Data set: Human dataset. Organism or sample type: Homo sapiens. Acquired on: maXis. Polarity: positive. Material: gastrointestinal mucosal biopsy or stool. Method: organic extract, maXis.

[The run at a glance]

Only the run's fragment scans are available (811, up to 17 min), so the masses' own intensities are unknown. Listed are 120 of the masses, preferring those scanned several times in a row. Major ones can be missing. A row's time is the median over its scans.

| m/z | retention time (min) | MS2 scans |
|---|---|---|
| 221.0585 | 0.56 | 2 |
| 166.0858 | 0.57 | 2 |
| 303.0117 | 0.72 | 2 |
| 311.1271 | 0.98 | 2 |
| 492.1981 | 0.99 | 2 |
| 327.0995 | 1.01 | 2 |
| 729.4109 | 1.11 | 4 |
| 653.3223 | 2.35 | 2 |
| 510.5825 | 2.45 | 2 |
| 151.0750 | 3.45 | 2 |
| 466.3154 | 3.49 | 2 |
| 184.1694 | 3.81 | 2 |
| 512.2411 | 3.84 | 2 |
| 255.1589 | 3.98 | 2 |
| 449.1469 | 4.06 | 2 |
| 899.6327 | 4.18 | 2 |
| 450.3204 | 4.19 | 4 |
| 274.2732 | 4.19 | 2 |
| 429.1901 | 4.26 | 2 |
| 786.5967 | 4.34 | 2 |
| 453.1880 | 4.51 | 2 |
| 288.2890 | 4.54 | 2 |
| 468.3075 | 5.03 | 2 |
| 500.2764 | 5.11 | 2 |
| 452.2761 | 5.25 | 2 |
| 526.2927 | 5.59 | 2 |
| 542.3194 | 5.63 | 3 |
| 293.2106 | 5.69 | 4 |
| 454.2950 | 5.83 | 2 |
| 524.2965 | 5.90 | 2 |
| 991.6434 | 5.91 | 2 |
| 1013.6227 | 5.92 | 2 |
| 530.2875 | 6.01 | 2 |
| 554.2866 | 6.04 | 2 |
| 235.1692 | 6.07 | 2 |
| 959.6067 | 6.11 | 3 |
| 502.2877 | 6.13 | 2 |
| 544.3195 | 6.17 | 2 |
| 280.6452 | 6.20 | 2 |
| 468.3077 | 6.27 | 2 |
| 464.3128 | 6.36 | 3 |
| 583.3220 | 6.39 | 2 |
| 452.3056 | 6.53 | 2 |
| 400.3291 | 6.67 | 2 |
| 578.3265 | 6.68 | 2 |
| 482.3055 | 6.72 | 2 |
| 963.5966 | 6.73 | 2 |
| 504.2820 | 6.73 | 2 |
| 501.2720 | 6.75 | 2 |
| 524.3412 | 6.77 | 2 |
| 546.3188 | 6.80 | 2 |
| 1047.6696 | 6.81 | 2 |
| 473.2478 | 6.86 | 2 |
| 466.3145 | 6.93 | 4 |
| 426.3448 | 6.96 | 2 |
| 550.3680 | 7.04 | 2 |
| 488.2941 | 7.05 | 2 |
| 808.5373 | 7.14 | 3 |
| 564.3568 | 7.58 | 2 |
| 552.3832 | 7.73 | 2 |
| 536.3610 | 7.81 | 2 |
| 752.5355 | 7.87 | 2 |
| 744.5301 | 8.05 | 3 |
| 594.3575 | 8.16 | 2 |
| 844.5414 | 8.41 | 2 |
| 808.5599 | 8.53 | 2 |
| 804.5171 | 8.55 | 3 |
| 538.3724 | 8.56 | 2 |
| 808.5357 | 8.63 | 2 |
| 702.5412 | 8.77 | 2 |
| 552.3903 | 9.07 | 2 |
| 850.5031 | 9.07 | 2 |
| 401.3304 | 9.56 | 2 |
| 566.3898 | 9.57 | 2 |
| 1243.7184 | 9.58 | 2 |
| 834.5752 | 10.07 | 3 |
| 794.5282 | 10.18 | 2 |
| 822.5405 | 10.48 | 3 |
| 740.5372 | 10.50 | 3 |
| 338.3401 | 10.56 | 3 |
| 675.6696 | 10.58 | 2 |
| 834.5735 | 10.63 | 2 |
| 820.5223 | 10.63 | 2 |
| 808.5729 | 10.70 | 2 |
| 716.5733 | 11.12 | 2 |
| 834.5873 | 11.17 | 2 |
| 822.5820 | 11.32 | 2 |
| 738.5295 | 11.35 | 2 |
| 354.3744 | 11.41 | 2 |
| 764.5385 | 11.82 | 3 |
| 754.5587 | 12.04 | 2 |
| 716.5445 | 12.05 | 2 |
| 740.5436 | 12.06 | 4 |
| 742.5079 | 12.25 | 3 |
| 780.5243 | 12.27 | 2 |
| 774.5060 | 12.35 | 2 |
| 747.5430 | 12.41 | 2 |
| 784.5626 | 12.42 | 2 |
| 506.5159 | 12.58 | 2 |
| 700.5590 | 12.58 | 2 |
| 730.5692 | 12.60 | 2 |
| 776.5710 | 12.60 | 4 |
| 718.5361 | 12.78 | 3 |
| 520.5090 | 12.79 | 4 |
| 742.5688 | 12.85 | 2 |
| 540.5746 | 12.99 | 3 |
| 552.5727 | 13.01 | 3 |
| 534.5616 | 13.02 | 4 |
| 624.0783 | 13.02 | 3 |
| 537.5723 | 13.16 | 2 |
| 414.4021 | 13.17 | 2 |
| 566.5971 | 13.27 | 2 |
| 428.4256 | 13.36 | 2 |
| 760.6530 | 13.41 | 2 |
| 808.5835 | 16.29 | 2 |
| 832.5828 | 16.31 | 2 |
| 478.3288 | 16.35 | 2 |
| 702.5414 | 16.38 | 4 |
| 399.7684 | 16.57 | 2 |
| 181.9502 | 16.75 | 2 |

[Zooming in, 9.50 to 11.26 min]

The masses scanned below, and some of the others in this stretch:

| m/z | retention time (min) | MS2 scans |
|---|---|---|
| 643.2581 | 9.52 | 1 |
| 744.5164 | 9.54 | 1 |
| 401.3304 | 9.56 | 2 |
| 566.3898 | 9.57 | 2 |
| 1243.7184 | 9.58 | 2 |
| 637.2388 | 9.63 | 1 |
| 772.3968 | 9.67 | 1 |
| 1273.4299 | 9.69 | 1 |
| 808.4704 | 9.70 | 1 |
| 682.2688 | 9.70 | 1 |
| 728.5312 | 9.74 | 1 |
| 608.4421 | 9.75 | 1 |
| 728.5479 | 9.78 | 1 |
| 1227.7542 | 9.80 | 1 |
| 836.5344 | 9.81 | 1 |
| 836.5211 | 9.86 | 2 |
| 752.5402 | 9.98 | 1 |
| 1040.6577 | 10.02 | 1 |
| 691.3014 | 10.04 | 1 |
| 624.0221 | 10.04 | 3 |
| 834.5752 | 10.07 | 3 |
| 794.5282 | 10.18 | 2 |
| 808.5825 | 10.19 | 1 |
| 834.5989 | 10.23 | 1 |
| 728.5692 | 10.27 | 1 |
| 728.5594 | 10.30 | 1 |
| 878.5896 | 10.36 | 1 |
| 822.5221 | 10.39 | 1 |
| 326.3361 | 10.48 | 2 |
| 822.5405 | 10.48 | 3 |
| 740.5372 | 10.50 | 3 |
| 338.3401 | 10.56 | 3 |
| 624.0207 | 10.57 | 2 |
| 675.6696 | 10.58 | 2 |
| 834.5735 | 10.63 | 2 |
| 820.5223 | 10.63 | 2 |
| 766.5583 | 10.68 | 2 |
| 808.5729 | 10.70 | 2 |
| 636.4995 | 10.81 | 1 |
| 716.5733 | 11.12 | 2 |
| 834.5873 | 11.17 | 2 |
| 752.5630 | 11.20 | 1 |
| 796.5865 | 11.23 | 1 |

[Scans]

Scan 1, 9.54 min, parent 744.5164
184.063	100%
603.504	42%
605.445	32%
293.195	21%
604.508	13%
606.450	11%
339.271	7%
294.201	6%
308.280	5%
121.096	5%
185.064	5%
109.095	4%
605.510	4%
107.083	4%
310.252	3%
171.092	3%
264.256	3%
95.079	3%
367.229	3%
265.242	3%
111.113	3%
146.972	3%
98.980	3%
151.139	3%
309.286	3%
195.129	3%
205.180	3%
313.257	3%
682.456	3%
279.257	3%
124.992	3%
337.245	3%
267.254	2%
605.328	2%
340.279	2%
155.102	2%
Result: Ion formula probably C40H75NO9P+.
Assigned peaks: 293.195 = C14H29O6+

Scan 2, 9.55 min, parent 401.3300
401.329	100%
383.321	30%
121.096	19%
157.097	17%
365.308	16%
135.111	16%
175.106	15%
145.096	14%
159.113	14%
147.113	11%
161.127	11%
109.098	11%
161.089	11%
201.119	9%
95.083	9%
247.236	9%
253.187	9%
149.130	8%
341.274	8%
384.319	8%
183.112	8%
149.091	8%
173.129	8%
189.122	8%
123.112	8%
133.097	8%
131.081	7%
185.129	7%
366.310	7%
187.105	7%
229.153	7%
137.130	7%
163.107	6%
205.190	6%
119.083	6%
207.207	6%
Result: Losses from the precursor: H2O to 383.321, 2 H2O to 365.308. Low-mass fragments fit 163.107 C6H15N2O3+, 149.091 C5H13N2O3+, 145.096 C6H13N2O2+, 121.096 C4H13N2O2+. No confident formula. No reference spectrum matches.

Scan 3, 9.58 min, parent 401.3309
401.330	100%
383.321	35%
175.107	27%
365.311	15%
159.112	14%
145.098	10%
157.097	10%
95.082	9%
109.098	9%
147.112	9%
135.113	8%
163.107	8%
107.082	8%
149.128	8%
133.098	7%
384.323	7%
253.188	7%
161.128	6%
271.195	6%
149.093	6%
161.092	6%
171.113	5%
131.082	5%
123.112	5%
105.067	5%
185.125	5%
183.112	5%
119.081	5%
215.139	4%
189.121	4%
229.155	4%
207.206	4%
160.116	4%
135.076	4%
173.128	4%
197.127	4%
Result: Losses from the precursor: H2O to 383.321, 2 H2O to 365.311. Low-mass fragments fit 149.128 C6H17N2O2+, 147.112 C6H15N2O2+, 119.081 C4H11N2O2+. No confident formula. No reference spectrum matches.

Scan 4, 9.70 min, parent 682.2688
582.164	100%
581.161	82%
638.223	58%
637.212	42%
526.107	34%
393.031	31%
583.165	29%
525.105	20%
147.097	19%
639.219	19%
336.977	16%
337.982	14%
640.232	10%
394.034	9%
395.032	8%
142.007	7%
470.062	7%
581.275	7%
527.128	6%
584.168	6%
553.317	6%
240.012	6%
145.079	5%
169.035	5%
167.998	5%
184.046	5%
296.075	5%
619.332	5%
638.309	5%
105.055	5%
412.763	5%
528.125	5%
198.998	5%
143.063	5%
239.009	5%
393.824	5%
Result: Losses from the precursor: C2H7N to 637.212. Low-mass fragments fit 105.055 C4H9O3+. No confident formula. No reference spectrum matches.

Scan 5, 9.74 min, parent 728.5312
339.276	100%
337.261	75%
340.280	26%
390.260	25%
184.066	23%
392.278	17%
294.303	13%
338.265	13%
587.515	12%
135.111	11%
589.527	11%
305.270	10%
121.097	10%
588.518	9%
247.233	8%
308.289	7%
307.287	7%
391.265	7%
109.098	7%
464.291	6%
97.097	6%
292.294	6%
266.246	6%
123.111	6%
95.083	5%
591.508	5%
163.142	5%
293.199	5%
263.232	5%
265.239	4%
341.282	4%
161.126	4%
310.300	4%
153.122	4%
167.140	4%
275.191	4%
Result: Losses from the precursor: C2H8NO4P to 587.515. Low-mass fragments fit 121.097 C4H13N2O2+. No confident formula. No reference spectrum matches.

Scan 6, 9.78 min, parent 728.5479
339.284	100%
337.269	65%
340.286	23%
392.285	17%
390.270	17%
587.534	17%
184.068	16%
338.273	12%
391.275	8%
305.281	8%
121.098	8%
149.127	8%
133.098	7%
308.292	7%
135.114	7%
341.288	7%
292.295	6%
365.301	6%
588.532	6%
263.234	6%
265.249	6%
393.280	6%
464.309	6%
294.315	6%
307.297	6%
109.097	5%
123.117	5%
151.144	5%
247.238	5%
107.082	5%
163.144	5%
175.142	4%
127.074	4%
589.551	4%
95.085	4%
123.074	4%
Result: Low-mass fragments fit 149.127 C6H17N2O2+, 123.117 C9H15+. No confident formula. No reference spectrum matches.

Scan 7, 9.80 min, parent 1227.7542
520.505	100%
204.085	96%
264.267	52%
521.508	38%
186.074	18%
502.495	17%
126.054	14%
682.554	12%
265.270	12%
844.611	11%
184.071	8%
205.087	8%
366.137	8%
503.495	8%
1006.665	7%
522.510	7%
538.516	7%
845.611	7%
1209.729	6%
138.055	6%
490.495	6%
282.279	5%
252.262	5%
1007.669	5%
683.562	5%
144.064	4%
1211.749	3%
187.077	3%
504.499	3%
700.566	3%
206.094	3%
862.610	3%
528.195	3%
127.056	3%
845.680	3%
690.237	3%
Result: The ion is C60H111N2O23+. Class: Sphingolipids.
Assigned peaks: 126.054 = C6H8NO2+ | 138.055 = C7H8NO2+ | 186.074 = C8H12NO4+ | 204.085 = C8H14NO5+ | 264.267 = C18H34N+ | 282.279 = C18H36NO+ | 366.137 = C14H24NO10+ | 490.495 = C33H64NO+ | 502.495 = C34H64NO+ | 844.611 = C46H86NO12+ | 845.611 = C45H85N2O12+ | 1006.665 = C52H96NO17+ | 1007.669 = C49H99O20+

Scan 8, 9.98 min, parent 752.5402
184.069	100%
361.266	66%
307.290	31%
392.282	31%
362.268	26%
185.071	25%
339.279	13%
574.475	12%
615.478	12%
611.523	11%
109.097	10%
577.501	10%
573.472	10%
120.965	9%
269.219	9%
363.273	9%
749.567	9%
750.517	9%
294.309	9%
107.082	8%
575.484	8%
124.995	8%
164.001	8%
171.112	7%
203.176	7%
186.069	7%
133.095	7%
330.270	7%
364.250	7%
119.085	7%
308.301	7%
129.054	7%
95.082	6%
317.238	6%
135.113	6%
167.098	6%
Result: Losses from the precursor: C2H8NO4P to 611.523. Low-mass fragments fit 119.085 C9H11+. No confident formula. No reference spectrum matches.

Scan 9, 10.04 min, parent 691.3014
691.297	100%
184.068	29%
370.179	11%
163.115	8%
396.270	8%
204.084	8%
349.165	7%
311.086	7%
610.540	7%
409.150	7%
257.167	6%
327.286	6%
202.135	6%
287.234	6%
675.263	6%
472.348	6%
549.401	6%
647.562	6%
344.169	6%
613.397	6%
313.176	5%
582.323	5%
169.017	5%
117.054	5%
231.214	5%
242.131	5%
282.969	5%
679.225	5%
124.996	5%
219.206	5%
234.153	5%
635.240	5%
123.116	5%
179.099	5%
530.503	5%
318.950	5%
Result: Losses from the precursor: C4H8 to 635.240. Low-mass fragments fit 123.116 C9H15+, 117.054 C5H9O3+. No confident formula. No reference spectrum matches.

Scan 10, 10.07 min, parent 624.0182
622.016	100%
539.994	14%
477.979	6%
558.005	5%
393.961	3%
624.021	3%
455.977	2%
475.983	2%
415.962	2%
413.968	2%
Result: Reads as inorganic or metal-containing ion.

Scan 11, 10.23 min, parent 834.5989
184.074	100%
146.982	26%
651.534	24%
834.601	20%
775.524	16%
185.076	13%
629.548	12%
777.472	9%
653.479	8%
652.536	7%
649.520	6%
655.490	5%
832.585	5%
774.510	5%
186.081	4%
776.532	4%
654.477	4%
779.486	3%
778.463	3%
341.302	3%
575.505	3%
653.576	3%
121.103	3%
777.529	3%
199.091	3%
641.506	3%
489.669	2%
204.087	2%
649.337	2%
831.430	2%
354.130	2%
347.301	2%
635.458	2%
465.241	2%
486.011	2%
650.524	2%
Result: Likely the lipid PC 40:6 (C48H84NO8P, [M+H]+). A better scan would help confirm this.
Assigned peaks: 629.548 = C41H73O4+ | 775.524 = C45H76O8P+ | 834.601 = C48H85NO8P+ precursor

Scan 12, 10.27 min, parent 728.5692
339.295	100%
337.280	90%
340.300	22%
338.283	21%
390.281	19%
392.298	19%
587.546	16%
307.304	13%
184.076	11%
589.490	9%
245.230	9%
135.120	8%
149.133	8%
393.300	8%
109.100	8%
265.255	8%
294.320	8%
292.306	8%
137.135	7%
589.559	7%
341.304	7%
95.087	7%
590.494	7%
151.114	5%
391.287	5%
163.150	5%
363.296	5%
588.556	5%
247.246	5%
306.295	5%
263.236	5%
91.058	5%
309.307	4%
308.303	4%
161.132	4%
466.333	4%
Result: Low-mass fragments fit 149.133 C11H17+, 109.100 C8H13+. No confident formula. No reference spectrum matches.

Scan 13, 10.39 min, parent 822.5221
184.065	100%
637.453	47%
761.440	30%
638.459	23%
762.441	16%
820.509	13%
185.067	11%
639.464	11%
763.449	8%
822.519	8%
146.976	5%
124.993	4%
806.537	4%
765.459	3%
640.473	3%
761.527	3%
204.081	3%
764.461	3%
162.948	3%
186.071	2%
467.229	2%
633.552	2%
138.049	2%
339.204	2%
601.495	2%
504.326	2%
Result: Ion formula probably C43H78NNaO10P+.

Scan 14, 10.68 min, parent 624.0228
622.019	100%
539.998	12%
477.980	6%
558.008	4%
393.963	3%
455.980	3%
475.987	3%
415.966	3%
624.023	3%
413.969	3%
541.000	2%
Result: Reads as inorganic or metal-containing ion. A better scan would help confirm this.

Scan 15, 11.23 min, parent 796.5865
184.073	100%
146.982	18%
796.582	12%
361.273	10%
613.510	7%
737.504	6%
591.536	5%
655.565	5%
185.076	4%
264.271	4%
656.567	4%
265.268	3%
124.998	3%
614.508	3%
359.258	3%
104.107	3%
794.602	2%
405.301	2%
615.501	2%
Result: Ion formula probably C45H83NO8P+.
Assigned peaks: 361.273 = C23H37O3+ | 655.565 = C43H75O4+ | 796.582 = C45H83NO8P+ precursor

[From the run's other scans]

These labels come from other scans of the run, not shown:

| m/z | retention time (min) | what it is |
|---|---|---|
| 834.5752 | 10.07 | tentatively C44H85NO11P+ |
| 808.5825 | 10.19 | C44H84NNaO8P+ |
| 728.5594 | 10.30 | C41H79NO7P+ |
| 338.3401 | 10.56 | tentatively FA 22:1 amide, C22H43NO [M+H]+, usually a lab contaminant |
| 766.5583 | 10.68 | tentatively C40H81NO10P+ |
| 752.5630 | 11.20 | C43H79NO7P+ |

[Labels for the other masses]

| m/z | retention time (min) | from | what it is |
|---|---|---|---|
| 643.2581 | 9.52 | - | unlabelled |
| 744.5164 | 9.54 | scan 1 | tentatively C40H75NO9P+ |
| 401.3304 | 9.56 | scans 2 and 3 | unlabelled |
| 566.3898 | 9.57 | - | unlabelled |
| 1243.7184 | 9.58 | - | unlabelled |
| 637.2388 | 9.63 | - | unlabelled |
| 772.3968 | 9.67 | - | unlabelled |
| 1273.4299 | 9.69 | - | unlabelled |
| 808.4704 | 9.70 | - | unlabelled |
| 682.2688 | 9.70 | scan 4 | unlabelled |
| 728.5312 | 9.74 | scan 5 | unlabelled |
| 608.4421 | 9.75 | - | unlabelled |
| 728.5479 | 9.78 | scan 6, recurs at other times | unlabelled (perhaps background, or a peak's tail) |
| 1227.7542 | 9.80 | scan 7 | C60H111N2O23+ |
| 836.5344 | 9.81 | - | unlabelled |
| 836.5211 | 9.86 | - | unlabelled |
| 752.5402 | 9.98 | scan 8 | unlabelled |
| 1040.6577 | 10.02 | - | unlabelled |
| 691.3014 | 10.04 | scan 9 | unlabelled |
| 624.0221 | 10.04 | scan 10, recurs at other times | probably an inorganic or metal-containing ion (perhaps background, or a peak's tail) |
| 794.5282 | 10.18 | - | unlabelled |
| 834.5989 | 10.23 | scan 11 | likely PC 40:6, C48H84NO8P [M+H]+ |
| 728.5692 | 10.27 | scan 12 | unlabelled |
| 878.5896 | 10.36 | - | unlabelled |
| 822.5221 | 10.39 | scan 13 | tentatively C43H78NNaO10P+ |
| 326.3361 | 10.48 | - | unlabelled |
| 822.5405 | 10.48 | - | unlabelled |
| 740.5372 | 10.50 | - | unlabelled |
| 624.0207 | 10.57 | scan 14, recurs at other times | probably an inorganic or metal-containing ion (perhaps background, or a peak's tail) |
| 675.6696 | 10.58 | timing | probably [2M+H]+ of the molecule that gives 338.3401 (tentatively FA 22:1 amide), usually a lab contaminant |
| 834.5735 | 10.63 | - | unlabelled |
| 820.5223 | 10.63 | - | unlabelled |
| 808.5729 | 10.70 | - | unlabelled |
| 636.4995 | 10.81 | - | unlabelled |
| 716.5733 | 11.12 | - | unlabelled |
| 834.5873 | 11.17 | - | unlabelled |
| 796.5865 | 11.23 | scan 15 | tentatively C45H83NO8P+ |

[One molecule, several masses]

- At 10.56 min, 2 masses probably come from one molecule, tentatively FA 22:1 amide (C22H43NO), usually a lab contaminant: 338.3401 [M+H]+ and 675.6696 [2M+H]+.